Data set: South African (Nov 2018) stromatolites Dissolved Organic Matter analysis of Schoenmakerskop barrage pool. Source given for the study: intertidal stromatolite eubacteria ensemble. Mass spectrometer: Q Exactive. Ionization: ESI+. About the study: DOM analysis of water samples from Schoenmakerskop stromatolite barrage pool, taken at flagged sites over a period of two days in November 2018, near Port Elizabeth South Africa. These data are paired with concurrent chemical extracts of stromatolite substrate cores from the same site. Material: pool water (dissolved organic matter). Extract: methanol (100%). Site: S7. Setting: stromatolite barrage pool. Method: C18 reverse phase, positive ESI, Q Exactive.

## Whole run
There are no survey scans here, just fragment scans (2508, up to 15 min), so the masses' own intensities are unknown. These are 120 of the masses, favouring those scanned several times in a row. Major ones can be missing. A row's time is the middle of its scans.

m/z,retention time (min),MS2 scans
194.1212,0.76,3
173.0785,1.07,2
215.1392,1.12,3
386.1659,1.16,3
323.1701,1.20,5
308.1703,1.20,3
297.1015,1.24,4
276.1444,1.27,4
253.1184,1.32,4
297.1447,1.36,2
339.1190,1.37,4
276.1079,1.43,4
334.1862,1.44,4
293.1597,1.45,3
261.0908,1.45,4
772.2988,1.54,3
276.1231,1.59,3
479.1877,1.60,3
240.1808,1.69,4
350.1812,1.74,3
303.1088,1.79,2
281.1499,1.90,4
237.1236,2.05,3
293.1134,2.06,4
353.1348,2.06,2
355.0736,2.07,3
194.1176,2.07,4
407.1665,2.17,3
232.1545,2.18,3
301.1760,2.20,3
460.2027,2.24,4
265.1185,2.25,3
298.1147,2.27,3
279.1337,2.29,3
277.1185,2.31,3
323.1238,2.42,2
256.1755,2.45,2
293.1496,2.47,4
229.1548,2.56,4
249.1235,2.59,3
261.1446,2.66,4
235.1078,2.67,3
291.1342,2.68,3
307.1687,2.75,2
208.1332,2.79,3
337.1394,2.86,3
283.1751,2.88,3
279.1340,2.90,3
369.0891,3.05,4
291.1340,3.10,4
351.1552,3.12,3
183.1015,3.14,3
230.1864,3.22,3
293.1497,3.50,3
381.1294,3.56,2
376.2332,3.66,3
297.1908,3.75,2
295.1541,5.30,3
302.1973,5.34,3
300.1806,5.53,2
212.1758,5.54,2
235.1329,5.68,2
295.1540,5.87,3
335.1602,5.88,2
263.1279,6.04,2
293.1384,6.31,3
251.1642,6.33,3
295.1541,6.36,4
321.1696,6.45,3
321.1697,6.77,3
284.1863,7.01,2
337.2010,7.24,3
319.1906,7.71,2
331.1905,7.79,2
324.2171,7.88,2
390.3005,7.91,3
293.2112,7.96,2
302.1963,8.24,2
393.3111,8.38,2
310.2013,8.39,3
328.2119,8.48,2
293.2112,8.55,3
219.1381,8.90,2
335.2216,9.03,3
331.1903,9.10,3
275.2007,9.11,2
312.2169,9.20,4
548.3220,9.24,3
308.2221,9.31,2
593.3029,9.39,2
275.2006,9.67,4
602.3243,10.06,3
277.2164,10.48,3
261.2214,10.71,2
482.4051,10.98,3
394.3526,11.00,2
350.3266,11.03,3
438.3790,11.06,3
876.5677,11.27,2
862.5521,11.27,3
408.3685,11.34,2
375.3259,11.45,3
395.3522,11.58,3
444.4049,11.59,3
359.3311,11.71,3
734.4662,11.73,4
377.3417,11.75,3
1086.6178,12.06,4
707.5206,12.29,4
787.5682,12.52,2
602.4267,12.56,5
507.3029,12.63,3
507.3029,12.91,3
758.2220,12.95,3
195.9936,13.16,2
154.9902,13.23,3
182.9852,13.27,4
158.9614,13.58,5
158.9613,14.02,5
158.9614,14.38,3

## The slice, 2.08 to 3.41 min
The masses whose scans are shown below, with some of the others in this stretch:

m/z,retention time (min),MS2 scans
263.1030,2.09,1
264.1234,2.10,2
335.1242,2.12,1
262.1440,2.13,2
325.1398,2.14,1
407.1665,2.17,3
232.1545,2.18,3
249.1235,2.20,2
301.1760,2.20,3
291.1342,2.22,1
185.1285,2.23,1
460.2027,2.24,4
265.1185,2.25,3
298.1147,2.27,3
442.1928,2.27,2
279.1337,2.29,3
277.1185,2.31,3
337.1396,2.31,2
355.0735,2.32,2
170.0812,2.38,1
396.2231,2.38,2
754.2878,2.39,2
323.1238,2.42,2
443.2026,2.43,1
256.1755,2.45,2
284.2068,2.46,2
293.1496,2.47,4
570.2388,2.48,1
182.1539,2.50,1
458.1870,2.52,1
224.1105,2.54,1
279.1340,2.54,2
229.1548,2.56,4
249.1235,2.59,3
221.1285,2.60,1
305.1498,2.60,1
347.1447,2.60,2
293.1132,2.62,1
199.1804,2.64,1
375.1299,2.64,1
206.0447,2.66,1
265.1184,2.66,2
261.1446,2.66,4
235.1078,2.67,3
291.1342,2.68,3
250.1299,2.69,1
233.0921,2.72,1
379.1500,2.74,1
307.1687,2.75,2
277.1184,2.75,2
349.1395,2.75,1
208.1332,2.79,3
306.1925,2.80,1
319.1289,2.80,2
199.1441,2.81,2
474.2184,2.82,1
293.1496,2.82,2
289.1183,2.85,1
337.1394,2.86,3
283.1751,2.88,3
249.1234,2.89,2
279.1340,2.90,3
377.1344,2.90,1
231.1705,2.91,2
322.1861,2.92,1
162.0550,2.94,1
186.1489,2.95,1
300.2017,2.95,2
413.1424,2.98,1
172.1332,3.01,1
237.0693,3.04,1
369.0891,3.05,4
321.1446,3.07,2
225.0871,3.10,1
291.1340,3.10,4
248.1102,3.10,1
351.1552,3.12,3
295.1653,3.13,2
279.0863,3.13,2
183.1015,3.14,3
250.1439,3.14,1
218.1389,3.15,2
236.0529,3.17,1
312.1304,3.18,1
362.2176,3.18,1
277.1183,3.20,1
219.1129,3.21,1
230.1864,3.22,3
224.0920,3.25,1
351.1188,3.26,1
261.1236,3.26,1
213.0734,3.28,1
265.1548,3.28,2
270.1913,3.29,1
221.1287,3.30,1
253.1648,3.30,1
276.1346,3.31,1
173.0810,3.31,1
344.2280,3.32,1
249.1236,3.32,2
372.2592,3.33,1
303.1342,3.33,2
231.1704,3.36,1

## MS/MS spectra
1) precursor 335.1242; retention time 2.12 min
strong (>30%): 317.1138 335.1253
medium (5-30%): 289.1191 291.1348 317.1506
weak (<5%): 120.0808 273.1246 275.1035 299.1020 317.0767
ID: Best ion formula, uncertain: C16H19N2O6+. This ion alone may not settle the call.
Assigned peaks:
  m/z 120.0808 C8H10N+
  m/z 289.1191 C15H17N2O4+ (loss of CH2O2)
  m/z 299.1020 C16H15N2O4+ (loss of 2 H2O)
  m/z 317.1138 C16H17N2O5+ (loss of H2O)
  m/z 335.1253 C16H19N2O6+ precursor

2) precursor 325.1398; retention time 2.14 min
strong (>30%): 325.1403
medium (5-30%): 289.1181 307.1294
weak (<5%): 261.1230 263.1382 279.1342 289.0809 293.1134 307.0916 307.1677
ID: C15H21N2O6+; most likely C15H20N2O6 as [M+H]+. No structure assigned. This scan alone may not settle the call.
Assigned peaks:
  m/z 261.1230 C14H17N2O3+ (loss of CH2O2 + H2O)
  m/z 263.1382 C14H19N2O3+ (loss of CH2O3)
  m/z 279.1342 C14H19N2O4+ (loss of CH2O2)
  m/z 289.1181 C15H17N2O4+ (loss of 2 H2O)
  m/z 293.1134 C14H17N2O5+ (loss of CH4O)
  m/z 307.1294 C15H19N2O5+ (loss of H2O)
  m/z 325.1403 C15H21N2O6+ precursor

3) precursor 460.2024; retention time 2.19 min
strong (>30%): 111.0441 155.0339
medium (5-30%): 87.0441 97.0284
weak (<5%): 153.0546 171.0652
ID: Best ion formula, uncertain: C17H34NO13+.
Assigned peaks:
  m/z 87.0441 C4H7O2+
  m/z 97.0284 C5H5O2+
  m/z 111.0441 C6H7O2+
  m/z 153.0546 C8H9O3+
  m/z 155.0339 C7H7O4+
  m/z 171.0652 C8H11O4+

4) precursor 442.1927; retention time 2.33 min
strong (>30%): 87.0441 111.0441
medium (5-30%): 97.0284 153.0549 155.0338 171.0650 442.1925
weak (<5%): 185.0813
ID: By mass alone: 171.0650 C8H11O4+, 155.0338 C7H7O4+, 153.0549 C8H9O3+, 111.0441 C6H7O2+, 97.0284 C5H5O2+, 87.0441 C4H7O2+. Candidate ion formulas, none certain: C17H32NO12+ 0.49.

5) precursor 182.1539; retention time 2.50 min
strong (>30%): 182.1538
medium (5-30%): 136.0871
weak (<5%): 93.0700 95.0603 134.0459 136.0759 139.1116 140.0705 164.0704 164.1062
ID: Best ion formula, uncertain: C11H20NO+.

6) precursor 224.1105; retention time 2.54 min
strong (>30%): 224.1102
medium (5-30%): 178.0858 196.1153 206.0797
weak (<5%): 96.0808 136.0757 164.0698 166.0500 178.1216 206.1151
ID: Precursor loses CO to 196.1153. By mass alone: 136.0757 C8H10NO+, 96.0808 C6H10N+.

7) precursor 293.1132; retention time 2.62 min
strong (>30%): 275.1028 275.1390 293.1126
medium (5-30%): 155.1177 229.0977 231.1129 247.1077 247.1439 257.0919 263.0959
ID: Best ion formula, uncertain: C14H17N2O5+. This ion alone may not settle the call.
Assigned peaks:
  m/z 229.0977 C13H13N2O2+ (loss of CH2O2 + H2O)
  m/z 231.1129 C13H15N2O2+ (loss of CH2O3)
  m/z 247.1077 C13H15N2O3+ (loss of CH2O2)
  m/z 257.0919 C14H13N2O3+ (loss of 2 H2O)
  m/z 275.1028 C14H15N2O4+ (loss of H2O)
  m/z 293.1126 C14H17N2O5+ precursor

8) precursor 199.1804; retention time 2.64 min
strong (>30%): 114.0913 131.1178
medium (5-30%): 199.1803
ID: C11H23N2O+; most likely C11H22N2O as [M+H]+. No structure assigned.
Chance of each structure for C11H22N2O [M+H]+:
  CC(=O)NCCCCNC1CCCC1: 0.16
  none of these: 0.84
Assigned peaks:
  m/z 114.0913 C6H12NO+ (loss of C5H11N)
  m/z 131.1178 C6H15N2O+ (loss of C5H8)
  m/z 199.1803 C11H23N2O+ precursor

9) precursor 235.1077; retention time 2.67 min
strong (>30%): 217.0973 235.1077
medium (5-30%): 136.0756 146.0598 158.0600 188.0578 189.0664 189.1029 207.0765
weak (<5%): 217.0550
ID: C12H15N2O3+; most likely C12H14N2O3 as [M+H]+. No structure assigned.
Assigned peaks:
  m/z 136.0756 C8H10NO+ (loss of C4H5NO2)
  m/z 146.0598 C9H8NO+ (loss of C3H7NO2)
  m/z 158.0600 C10H8NO+ (loss of C2H7NO2)
  m/z 189.0664 C10H9N2O2+ (loss of C2H6O)
  m/z 189.1029 C11H13N2O+ (loss of CH2O2)
  m/z 207.0765 C10H11N2O3+ (loss of C2H4)
  m/z 217.0973 C12H13N2O2+ (loss of H2O)
  m/z 235.1077 C12H15N2O3+ precursor

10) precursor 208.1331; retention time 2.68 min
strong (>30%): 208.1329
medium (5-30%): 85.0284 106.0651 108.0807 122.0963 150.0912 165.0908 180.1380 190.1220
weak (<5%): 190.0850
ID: The ion is C12H18NO2+.
Assigned peaks:
  m/z 85.0284 C4H5O2+
  m/z 106.0651 C7H8N+
  m/z 108.0807 C7H10N+
  m/z 122.0963 C8H12N+ (loss of C4H6O2)
  m/z 150.0912 C9H12NO+ (loss of C3H6O)
  m/z 165.0908 C10H13O2+ (loss of C2H5N)
  m/z 180.1380 C11H18NO+ (loss of CO)
  m/z 190.1220 C12H16NO+ (loss of H2O)
  m/z 208.1329 C12H18NO2+ precursor

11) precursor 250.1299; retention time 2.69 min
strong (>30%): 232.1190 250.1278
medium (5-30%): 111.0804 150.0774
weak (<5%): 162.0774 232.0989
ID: Precursor loses H2O to 232.1190. Candidate ion formulas, none certain: C11H16N5O2+ 0.95. The first would be C11H15N5O2 as [M+H]+. Assuming C11H16N5O2+: fragment formulas: 232.1190 C11H14N5O+, 162.0774 C7H8N5+, 150.0774 C6H8N5+, 111.0804 C7H11O+.

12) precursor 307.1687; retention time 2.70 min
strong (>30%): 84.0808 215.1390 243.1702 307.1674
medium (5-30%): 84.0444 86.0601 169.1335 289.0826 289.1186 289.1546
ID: Level 4: C13H27N2O4S+.
Assigned peaks:
  m/z 84.0444 C4H6NO+
  m/z 84.0808 C5H10N+
  m/z 86.0601 C4H8NO+
  m/z 169.1335 C9H17N2O+
  m/z 215.1390 C10H19N2O3+ (loss of C3H8OS)
  m/z 243.1702 C12H23N2O3+ (loss of CH4OS)
  m/z 307.1674 C13H27N2O4S+ precursor

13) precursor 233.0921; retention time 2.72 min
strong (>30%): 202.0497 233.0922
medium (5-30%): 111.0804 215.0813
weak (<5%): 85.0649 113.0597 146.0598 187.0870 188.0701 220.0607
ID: The ion is C12H13N2O3+.
Assigned peaks:
  m/z 85.0649 C5H9O+
  m/z 113.0597 C6H9O2+
  m/z 146.0598 C9H8NO+ (loss of C3H5NO2)
  m/z 187.0870 C11H11N2O+ (loss of CH2O2)
  m/z 188.0701 C11H10NO2+ (loss of CH3NO)
  m/z 202.0497 C11H8NO3+ (loss of CH5N)
  m/z 215.0813 C12H11N2O2+ (loss of H2O)
  m/z 233.0922 C12H13N2O3+ precursor

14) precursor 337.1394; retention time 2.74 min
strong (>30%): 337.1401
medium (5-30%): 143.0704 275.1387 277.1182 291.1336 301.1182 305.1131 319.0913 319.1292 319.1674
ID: The ion is C16H21N2O6+.
Assigned peaks:
  m/z 143.0704 C7H11O3+
  m/z 275.1387 C15H19N2O3+ (loss of CH2O3)
  m/z 277.1182 C14H17N2O4+ (loss of C2H4O2)
  m/z 291.1336 C15H19N2O4+ (loss of CH2O2)
  m/z 301.1182 C16H17N2O4+ (loss of 2 H2O)
  m/z 305.1131 C15H17N2O5+ (loss of CH4O)
  m/z 319.1292 C16H19N2O5+ (loss of H2O)
  m/z 337.1401 C16H21N2O6+ precursor

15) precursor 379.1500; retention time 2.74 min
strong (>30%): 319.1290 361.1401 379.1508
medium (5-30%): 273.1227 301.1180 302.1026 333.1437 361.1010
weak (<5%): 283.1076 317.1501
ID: The ion is C18H23N2O7+.
Assigned peaks:
  m/z 273.1227 C15H17N2O3+
  m/z 283.1076 C16H15N2O3+
  m/z 301.1180 C16H17N2O4+ (loss of C2H6O3)
  m/z 302.1026 C16H16NO5+ (loss of C2H7NO2)
  m/z 317.1501 C17H21N2O4+ (loss of CH2O3)
  m/z 319.1290 C16H19N2O5+ (loss of C2H4O2)
  m/z 333.1437 C17H21N2O5+ (loss of CH2O2)
  m/z 361.1401 C18H21N2O6+ (loss of H2O)
  m/z 379.1508 C18H23N2O7+ precursor

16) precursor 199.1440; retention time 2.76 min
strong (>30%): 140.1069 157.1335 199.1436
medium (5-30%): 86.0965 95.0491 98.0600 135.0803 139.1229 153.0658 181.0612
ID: The ion is C10H19N2O2+.
Assigned peaks:
  m/z 86.0965 C5H12N+
  m/z 95.0491 C6H7O+
  m/z 98.0600 C5H8NO+
  m/z 139.1229 C8H15N2+ (loss of C2H4O2)
  m/z 140.1069 C8H14NO+ (loss of C2H5NO)
  m/z 157.1335 C8H17N2O+ (loss of C2H2O)
  m/z 199.1436 C10H19N2O2+ precursor

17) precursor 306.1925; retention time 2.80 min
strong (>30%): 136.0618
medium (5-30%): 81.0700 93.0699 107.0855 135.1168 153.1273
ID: Best ion formula, uncertain: C14H28NO6+. The call may need more than this one scan.

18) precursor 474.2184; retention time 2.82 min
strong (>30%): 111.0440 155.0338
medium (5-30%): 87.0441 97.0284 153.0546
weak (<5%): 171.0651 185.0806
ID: C18H36NO13+; most likely C18H32O13 as [M+NH4]+. No structure assigned.
Assigned peaks:
  m/z 87.0441 C4H7O2+
  m/z 97.0284 C5H5O2+
  m/z 111.0440 C6H7O2+
  m/z 153.0546 C8H9O3+
  m/z 155.0338 C7H7O4+
  m/z 171.0651 C8H11O4+
  m/z 185.0806 C9H13O4+

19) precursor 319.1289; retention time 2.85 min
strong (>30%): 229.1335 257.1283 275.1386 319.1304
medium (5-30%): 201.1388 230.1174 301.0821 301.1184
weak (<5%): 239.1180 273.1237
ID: The ion is C16H19N2O5+.
Assigned peaks:
  m/z 201.1388 C13H17N2+
  m/z 229.1335 C14H17N2O+ (loss of C2H2O4)
  m/z 230.1174 C14H16NO2+ (loss of C2H3NO3)
  m/z 239.1180 C15H15N2O+ (loss of CH4O4)
  m/z 257.1283 C15H17N2O2+ (loss of CH2O3)
  m/z 273.1237 C15H17N2O3+ (loss of CH2O2)
  m/z 275.1386 C15H19N2O3+ (loss of CO2)
  m/z 301.1184 C16H17N2O4+ (loss of H2O)
  m/z 319.1304 C16H19N2O5+ precursor

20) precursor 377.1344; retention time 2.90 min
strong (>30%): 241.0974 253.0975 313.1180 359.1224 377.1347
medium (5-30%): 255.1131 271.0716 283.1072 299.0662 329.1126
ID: C18H21N2O7+; most likely C18H20N2O7 as [M+H]+. No structure assigned.
Assigned peaks:
  m/z 241.0974 C14H13N2O2+
  m/z 253.0975 C15H13N2O2+
  m/z 255.1131 C15H15N2O2+
  m/z 271.0716 C14H11N2O4+
  m/z 283.1072 C16H15N2O3+ (loss of C2H6O4)
  m/z 299.0662 C15H11N2O5+
  m/z 313.1180 C17H17N2O4+ (loss of CH2O2 + H2O)
  m/z 329.1126 C17H17N2O5+ (loss of CH4O2)
  m/z 359.1224 C18H19N2O6+ (loss of H2O)
  m/z 377.1347 C18H21N2O7+ precursor

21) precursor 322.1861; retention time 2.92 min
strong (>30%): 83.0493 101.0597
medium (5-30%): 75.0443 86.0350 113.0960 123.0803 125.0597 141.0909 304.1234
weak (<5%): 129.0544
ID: C14H28NO7+; most likely C14H24O7 as [M+NH4]+. No structure assigned.
Assigned peaks:
  m/z 75.0443 C3H7O2+
  m/z 83.0493 C5H7O+
  m/z 101.0597 C5H9O2+
  m/z 113.0960 C7H13O+
  m/z 125.0597 C7H9O2+
  m/z 129.0544 C6H9O3+
  m/z 141.0909 C8H13O2+

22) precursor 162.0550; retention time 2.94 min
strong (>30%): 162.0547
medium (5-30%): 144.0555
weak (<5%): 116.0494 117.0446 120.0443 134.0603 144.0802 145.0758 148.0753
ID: C9H8NO2+; most likely C9H7NO2 as [M+H]+. No structure assigned.

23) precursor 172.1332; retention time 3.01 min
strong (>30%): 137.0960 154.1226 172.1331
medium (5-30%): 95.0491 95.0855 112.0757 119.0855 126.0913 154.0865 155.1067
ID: Likely gabapentin, NCC1(CC(=O)O)CCCCC1 (C9H17NO2, [M+H]+).
Chance of each structure for C9H17NO2 [M+H]+:
  gabapentin, NCC1(CC(=O)O)CCCCC1: 0.86
  none of these: 0.14
Assigned peaks:
  m/z 95.0491 C6H7O+
  m/z 95.0855 C7H11+ (loss of C2H7NO2)
  m/z 112.0757 C6H10NO+ (loss of C3H8O)
  m/z 119.0855 C9H11+ (loss of 2 H2O + NH3)
  m/z 126.0913 C7H12NO+ (loss of C2H6O)
  m/z 137.0960 C9H13O+ (loss of H2O + NH3)
  m/z 154.1226 C9H16NO+ (loss of H2O)
  m/z 155.1067 C9H15O2+ (loss of NH3)
  m/z 172.1331 C9H18NO2+ precursor

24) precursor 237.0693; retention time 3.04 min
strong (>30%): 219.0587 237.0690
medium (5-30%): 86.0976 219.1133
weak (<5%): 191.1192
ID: Best ion formula, uncertain: C11H13N2O2S+.
Assigned peaks:
  m/z 219.0587 C11H11N2OS+ (loss of H2O)
  m/z 237.0690 C11H13N2O2S+ precursor

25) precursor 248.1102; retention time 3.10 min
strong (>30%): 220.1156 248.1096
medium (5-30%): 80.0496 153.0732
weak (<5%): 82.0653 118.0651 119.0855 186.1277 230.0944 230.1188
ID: Precursor loses CO to 220.1156. Candidate ion formulas, none certain: C14H18NOS+ 0.62. The first would be C14H17NOS as [M+H]+. Assuming C14H18NOS+: assigned ions: 220.1156 C13H18NS+, 186.1277 C13H16N+, 153.0732 C9H13S+, 119.0855 C9H11+, 118.0651 C8H8N+, 82.0653 C5H8N+, 80.0496 C5H6N+.

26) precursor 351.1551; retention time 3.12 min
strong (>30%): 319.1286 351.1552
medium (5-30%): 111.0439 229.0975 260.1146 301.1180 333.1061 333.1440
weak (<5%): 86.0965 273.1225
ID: C17H23N2O6+; most likely C17H22N2O6 as [M+H]+. No structure assigned.
Assigned peaks:
  m/z 86.0965 C5H12N+
  m/z 111.0439 C6H7O2+
  m/z 229.0975 C13H13N2O2+
  m/z 273.1225 C15H17N2O3+ (loss of C2H6O3)
  m/z 301.1180 C16H17N2O4+
  m/z 319.1286 C16H19N2O5+ (loss of CH4O)
  m/z 333.1440 C17H21N2O5+ (loss of H2O)
  m/z 351.1552 C17H23N2O6+ precursor

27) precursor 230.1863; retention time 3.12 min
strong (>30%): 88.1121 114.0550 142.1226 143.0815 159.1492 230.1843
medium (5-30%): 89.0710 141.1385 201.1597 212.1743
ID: C11H24N3O2+; most likely C11H23N3O2 as [M+H]+. No structure assigned. Class: Carboxylic acids and derivatives.
Assigned peaks:
  m/z 88.1121 C5H14N+
  m/z 89.0710 C3H9N2O+
  m/z 114.0550 C5H8NO2+
  m/z 141.1385 C8H17N2+ (loss of C3H7NO2)
  m/z 142.1226 C8H16NO+ (loss of C3H8N2O)
  m/z 143.0815 C6H11N2O2+ (loss of C5H13N)
  m/z 159.1492 C8H19N2O+ (loss of C3H5NO)
  m/z 201.1597 C10H21N2O2+ (loss of CH3N)
  m/z 230.1843 C11H24N3O2+ precursor

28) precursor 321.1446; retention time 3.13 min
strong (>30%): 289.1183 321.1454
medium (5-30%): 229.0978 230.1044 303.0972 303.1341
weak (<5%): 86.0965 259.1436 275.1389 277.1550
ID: The ion is C16H21N2O5+.
Assigned peaks:
  m/z 86.0965 C5H12N+
  m/z 229.0978 C13H13N2O2+ (loss of C3H8O3)
  m/z 230.1044 C13H14N2O2+•
  m/z 259.1436 C15H19N2O2+ (loss of CH2O3)
  m/z 275.1389 C15H19N2O3+ (loss of CH2O2)
  m/z 277.1550 C15H21N2O3+ (loss of CO2)
  m/z 289.1183 C15H17N2O4+ (loss of CH4O)
  m/z 303.1341 C16H19N2O4+ (loss of H2O)
  m/z 321.1454 C16H21N2O5+ precursor

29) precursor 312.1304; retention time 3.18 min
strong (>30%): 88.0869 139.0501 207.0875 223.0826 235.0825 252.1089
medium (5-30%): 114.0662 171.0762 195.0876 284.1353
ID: C12H18N5O5+; most likely C12H17N5O5 as [M+H]+. No structure assigned.
Assigned peaks:
  m/z 88.0869 C3H10N3+
  m/z 114.0662 C4H8N3O+
  m/z 139.0501 C6H7N2O2+
  m/z 171.0762 C7H11N2O3+
  m/z 195.0876 C8H11N4O2+
  m/z 207.0875 C9H11N4O2+
  m/z 223.0826 C9H11N4O3+ (loss of C3H7NO2)
  m/z 235.0825 C10H11N4O3+ (loss of C2H7NO2)
  m/z 252.1089 C10H14N5O3+ (loss of C2H4O2)
  m/z 284.1353 C11H18N5O4+ (loss of CO)

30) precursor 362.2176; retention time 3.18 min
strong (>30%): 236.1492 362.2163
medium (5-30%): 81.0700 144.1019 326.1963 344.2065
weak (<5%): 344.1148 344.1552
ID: Level 4: C17H31NO7 | [M+H]+.
Assigned peaks:
  m/z 81.0700 C6H9+
  m/z 144.1019 C7H14NO2+
  m/z 236.1492 C10H22NO5+
  m/z 326.1963 C17H28NO5+ (loss of 2 H2O)
  m/z 344.2065 C17H30NO6+ (loss of H2O)
  m/z 362.2163 C17H32NO7+ precursor

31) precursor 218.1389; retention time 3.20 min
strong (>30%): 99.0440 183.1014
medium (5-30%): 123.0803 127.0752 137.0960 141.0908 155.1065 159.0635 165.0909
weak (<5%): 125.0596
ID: The ion is C10H20NO4+.
Assigned peaks:
  m/z 99.0440 C5H7O2+
  m/z 125.0596 C7H9O2+
  m/z 127.0752 C7H11O2+ (loss of C3H9NO2)
  m/z 137.0960 C9H13O+
  m/z 141.0908 C8H13O2+ (loss of C2H7NO2)
  m/z 155.1065 C9H15O2+ (loss of CH5NO2)
  m/z 165.0909 C10H13O2+ (loss of 2 H2O + NH3)
  m/z 183.1014 C10H15O3+ (loss of H2O + NH3)

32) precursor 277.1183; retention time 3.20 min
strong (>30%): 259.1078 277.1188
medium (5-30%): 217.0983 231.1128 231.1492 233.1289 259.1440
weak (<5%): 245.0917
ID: The ion is C14H17N2O4+.
Assigned peaks:
  m/z 231.1128 C13H15N2O2+ (loss of CH2O2)
  m/z 233.1289 C13H17N2O2+ (loss of CO2)
  m/z 245.0917 C13H13N2O3+ (loss of CH4O)
  m/z 259.1078 C14H15N2O3+ (loss of H2O)
  m/z 277.1188 C14H17N2O4+ precursor

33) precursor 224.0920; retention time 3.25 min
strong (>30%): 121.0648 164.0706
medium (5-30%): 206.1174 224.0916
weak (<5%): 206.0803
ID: The ion is C11H14NO4+. Class: Phenols.
Assigned peaks:
  m/z 121.0648 C8H9O+
  m/z 164.0706 C9H10NO2+ (loss of C2H4O2)
  m/z 206.0803 C11H12NO3+ (loss of H2O)
  m/z 224.0916 C11H14NO4+ precursor

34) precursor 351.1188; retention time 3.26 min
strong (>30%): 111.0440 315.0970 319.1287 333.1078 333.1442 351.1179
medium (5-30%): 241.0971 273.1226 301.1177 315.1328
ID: The ion is C16H19N2O7+.
Assigned peaks:
  m/z 111.0440 C6H7O2+
  m/z 241.0971 C14H13N2O2+
  m/z 273.1226 C15H17N2O3+ (loss of CH2O4)
  m/z 315.0970 C16H15N2O5+ (loss of 2 H2O)
  m/z 333.1078 C16H17N2O6+ (loss of H2O)
  m/z 351.1179 C16H19N2O7+ precursor

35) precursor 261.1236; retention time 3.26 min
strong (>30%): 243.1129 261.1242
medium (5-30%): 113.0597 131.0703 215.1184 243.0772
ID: C14H17N2O3+; most likely C14H16N2O3 as [M+H]+. No structure assigned.
Assigned peaks:
  m/z 113.0597 C6H9O2+
  m/z 131.0703 C6H11O3+
  m/z 215.1184 C13H15N2O+ (loss of CH2O2)
  m/z 243.1129 C14H15N2O2+ (loss of H2O)
  m/z 261.1242 C14H17N2O3+ precursor

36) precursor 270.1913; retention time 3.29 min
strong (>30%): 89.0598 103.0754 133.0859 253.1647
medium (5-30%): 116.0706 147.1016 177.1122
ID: 2,5,8,11,14-Pentaoxahexadecan-16-ol, COCCOCCOCCOCCOCCO; C11H24O6, [M+NH4]+. No standard was run.
Chance of each structure for C11H24O6 [M+NH4]+:
  2,5,8,11,14-Pentaoxahexadecan-16-ol, COCCOCCOCCOCCOCCO: 0.95
  none of these: 0.05
Assigned peaks:
  m/z 89.0598 C4H9O2+
  m/z 103.0754 C5H11O2+ from *CCOCCOC
  m/z 147.1016 C7H15O3+ from *CCOCCOCCOC
  m/z 177.1122 C8H17O4+
  m/z 253.1647 C11H25O6+ (loss of NH3)

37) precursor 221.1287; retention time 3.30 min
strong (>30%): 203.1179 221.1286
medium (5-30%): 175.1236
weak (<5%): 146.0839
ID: C12H17N2O2+; most likely C12H16N2O2 as [M+H]+. No structure assigned.
Assigned peaks:
  m/z 175.1236 C11H15N2+ (loss of CH2O2)
  m/z 203.1179 C12H15N2O+ (loss of H2O)
  m/z 221.1286 C12H17N2O2+ precursor

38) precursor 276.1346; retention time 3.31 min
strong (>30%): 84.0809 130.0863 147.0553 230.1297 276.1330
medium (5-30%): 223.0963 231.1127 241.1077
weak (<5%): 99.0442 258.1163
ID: C14H18N3O3+; most likely C14H17N3O3 as [M+H]+. No structure assigned.
Assigned peaks:
  m/z 84.0809 C5H10N+
  m/z 99.0442 C5H7O2+
  m/z 130.0863 C6H12NO2+
  m/z 147.0553 C8H7N2O+
  m/z 230.1297 C13H16N3O+ (loss of CH2O2)
  m/z 231.1127 C13H15N2O2+ (loss of CH3NO)
  m/z 276.1330 C14H18N3O3+ precursor

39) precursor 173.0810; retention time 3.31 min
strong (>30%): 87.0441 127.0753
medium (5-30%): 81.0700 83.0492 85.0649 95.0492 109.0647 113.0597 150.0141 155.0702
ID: The ion is C8H13O4+.
Assigned peaks:
  m/z 81.0700 C6H9+ (loss of C2H4O4)
  m/z 83.0492 C5H7O+ (loss of C3H6O3)
  m/z 85.0649 C5H9O+ (loss of C3H4O3)
  m/z 87.0441 C4H7O2+ (loss of C4H6O2)
  m/z 95.0492 C6H7O+ (loss of C2H6O3)
  m/z 109.0647 C7H9O+ (loss of CH2O2 + H2O)
  m/z 113.0597 C6H9O2+ (loss of C2H4O2)
  m/z 127.0753 C7H11O2+ (loss of CH2O2)
  m/z 155.0702 C8H11O3+ (loss of H2O)

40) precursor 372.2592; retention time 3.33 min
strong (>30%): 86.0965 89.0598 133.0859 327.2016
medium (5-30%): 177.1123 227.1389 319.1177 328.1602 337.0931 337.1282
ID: The ion is C16H38NO8+.
Assigned peaks:
  m/z 89.0598 C4H9O2+
  m/z 177.1123 C8H17O4+
  m/z 327.2016 C14H31O8+ (loss of C2H7N)

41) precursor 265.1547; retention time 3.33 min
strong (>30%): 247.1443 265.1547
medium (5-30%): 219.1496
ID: C14H21N2O3+; most likely C14H20N2O3 as [M+H]+. No structure assigned.
Assigned peaks:
  m/z 219.1496 C13H19N2O+ (loss of CH2O2)
  m/z 247.1443 C14H19N2O2+ (loss of H2O)
  m/z 265.1547 C14H21N2O3+ precursor

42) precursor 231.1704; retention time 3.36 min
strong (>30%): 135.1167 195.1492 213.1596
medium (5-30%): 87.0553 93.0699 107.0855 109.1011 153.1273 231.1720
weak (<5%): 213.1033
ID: C11H23N2O3+; most likely C11H22N2O3 as [M+H]+. No structure assigned.
Assigned peaks:
  m/z 87.0553 C3H7N2O+
  m/z 93.0699 C7H9+
  m/z 107.0855 C8H11+
  m/z 109.1011 C8H13+
  m/z 135.1167 C10H15+
  m/z 153.1273 C10H17O+ (loss of CH6N2O2)
  m/z 195.1492 C11H19N2O+ (loss of 2 H2O)
  m/z 213.1596 C11H21N2O2+ (loss of H2O)
  m/z 231.1720 C11H23N2O3+ precursor

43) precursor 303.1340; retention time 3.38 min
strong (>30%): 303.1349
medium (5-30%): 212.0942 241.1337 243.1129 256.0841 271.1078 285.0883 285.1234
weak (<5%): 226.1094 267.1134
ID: The ion is C16H19N2O4+.
Assigned peaks:
  m/z 212.0942 C13H12N2O+•
  m/z 226.1094 C14H14N2O+•
  m/z 241.1337 C15H17N2O+ (loss of CH2O3)
  m/z 243.1129 C14H15N2O2+ (loss of C2H4O2)
  m/z 256.0841 C14H12N2O3+•
  m/z 267.1134 C16H15N2O2+ (loss of 2 H2O)
  m/z 271.1078 C15H15N2O3+ (loss of CH4O)
  m/z 285.1234 C16H17N2O3+ (loss of H2O)
  m/z 303.1349 C16H19N2O4+ precursor

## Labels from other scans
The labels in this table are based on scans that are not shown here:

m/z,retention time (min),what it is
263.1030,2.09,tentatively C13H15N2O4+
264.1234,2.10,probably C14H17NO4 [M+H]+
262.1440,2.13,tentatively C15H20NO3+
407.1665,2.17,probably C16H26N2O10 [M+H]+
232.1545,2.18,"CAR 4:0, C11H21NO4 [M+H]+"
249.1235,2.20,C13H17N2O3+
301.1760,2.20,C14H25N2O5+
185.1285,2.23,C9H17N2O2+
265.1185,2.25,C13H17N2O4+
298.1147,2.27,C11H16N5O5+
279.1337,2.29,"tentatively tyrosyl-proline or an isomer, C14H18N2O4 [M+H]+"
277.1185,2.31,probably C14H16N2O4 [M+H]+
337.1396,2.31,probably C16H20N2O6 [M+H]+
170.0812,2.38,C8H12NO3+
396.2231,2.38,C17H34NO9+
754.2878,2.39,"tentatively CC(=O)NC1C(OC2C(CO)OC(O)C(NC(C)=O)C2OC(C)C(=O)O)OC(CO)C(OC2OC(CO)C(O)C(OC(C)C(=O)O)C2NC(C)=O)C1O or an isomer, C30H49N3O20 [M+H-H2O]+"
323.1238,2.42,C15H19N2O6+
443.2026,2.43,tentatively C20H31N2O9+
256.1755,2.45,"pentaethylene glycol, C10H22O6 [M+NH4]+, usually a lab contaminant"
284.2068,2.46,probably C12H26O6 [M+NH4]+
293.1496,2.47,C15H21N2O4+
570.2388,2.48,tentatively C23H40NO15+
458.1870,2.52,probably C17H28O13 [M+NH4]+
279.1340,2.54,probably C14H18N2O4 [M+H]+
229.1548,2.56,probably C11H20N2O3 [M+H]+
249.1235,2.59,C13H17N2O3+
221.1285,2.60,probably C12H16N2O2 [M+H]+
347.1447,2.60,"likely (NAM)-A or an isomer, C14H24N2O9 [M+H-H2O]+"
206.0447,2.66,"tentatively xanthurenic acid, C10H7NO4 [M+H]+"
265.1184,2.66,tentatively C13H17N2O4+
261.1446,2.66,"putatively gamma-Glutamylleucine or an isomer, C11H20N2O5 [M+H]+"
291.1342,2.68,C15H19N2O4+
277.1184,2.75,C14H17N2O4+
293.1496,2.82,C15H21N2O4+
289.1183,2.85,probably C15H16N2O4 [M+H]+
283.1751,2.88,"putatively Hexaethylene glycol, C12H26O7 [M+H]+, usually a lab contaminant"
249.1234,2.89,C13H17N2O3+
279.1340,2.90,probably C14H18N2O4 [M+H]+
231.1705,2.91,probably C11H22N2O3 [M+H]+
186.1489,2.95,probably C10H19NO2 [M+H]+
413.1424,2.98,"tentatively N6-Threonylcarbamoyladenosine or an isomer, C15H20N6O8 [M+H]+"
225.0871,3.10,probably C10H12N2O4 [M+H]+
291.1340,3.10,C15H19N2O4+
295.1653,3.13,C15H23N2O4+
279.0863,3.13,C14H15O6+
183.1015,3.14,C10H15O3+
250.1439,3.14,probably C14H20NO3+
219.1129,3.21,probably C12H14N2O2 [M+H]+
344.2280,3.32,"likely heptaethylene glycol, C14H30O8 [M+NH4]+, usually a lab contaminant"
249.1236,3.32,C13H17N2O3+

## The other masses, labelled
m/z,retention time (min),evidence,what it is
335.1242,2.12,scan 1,tentatively C16H19N2O6+
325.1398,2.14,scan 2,probably C15H20N2O6 [M+H]+
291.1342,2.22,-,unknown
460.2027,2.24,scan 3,tentatively C17H34NO13+
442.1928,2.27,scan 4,unknown
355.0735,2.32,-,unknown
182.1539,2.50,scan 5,tentatively C11H20NO+
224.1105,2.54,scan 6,unknown
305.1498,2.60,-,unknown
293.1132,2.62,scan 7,tentatively C14H17N2O5+
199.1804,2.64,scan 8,probably C11H22N2O [M+H]+
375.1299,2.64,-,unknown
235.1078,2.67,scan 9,probably C12H14N2O3 [M+H]+
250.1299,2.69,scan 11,unknown
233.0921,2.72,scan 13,C12H13N2O3+
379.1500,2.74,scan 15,C18H23N2O7+
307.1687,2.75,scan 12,C13H27N2O4S+
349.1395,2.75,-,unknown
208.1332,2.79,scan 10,C12H18NO2+
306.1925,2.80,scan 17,tentatively C14H28NO6+
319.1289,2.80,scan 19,C16H19N2O5+
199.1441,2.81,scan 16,C10H19N2O2+
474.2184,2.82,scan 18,probably C18H32O13 [M+NH4]+
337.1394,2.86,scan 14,C16H21N2O6+
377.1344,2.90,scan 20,probably C18H20N2O7 [M+H]+
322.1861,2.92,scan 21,probably C14H24O7 [M+NH4]+
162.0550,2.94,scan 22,probably C9H7NO2 [M+H]+
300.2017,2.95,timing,"probably [M+NH4]+ of the molecule that gives 283.1751 (putatively Hexaethylene glycol), usually a lab contaminant"
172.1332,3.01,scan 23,"likely gabapentin, C9H17NO2 [M+H]+"
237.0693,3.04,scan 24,tentatively C11H13N2O2S+
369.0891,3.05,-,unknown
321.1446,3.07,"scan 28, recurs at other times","C16H21N2O5+ (perhaps background, or a peak's tail)"
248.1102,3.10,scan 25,unknown
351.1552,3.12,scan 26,probably C17H22N2O6 [M+H]+
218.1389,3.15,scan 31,C10H20NO4+
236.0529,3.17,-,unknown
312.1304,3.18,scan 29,probably C12H17N5O5 [M+H]+
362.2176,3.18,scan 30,probably C17H31NO7 [M+H]+
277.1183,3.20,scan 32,C14H17N2O4+
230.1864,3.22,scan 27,probably C11H23N3O2 [M+H]+
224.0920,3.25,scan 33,C11H14NO4+
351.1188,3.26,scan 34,C16H19N2O7+
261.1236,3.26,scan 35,probably C14H16N2O3 [M+H]+
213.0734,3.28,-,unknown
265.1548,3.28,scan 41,probably C14H20N2O3 [M+H]+
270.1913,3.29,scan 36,"2,5,8,11,14-Pentaoxahexadecan-16-ol, C11H24O6 [M+NH4]+, usually a lab contaminant"
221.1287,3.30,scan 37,probably C12H16N2O2 [M+H]+
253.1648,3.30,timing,"probably [M+H]+ of the molecule that gives 270.1913 (2,5,8,11,14-Pentaoxahexadecan-16-ol), usually a lab contaminant"
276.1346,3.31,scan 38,probably C14H17N3O3 [M+H]+
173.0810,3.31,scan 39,C8H13O4+
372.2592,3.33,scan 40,C16H38NO8+
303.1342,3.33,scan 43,C16H19N2O4+
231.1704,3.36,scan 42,probably C11H22N2O3 [M+H]+

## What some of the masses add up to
- At 2.88 min, 2 masses probably come from one molecule, putatively Hexaethylene glycol (C12H26O7), usually a lab contaminant: 283.1751 [M+H]+ and 300.2017 [M+NH4]+.
- At 3.29 min, 2 masses probably come from one molecule, 2,5,8,11,14-Pentaoxahexadecan-16-ol (C11H24O6), usually a lab contaminant: 270.1913 [M+NH4]+ and 253.1648 [M+H]+.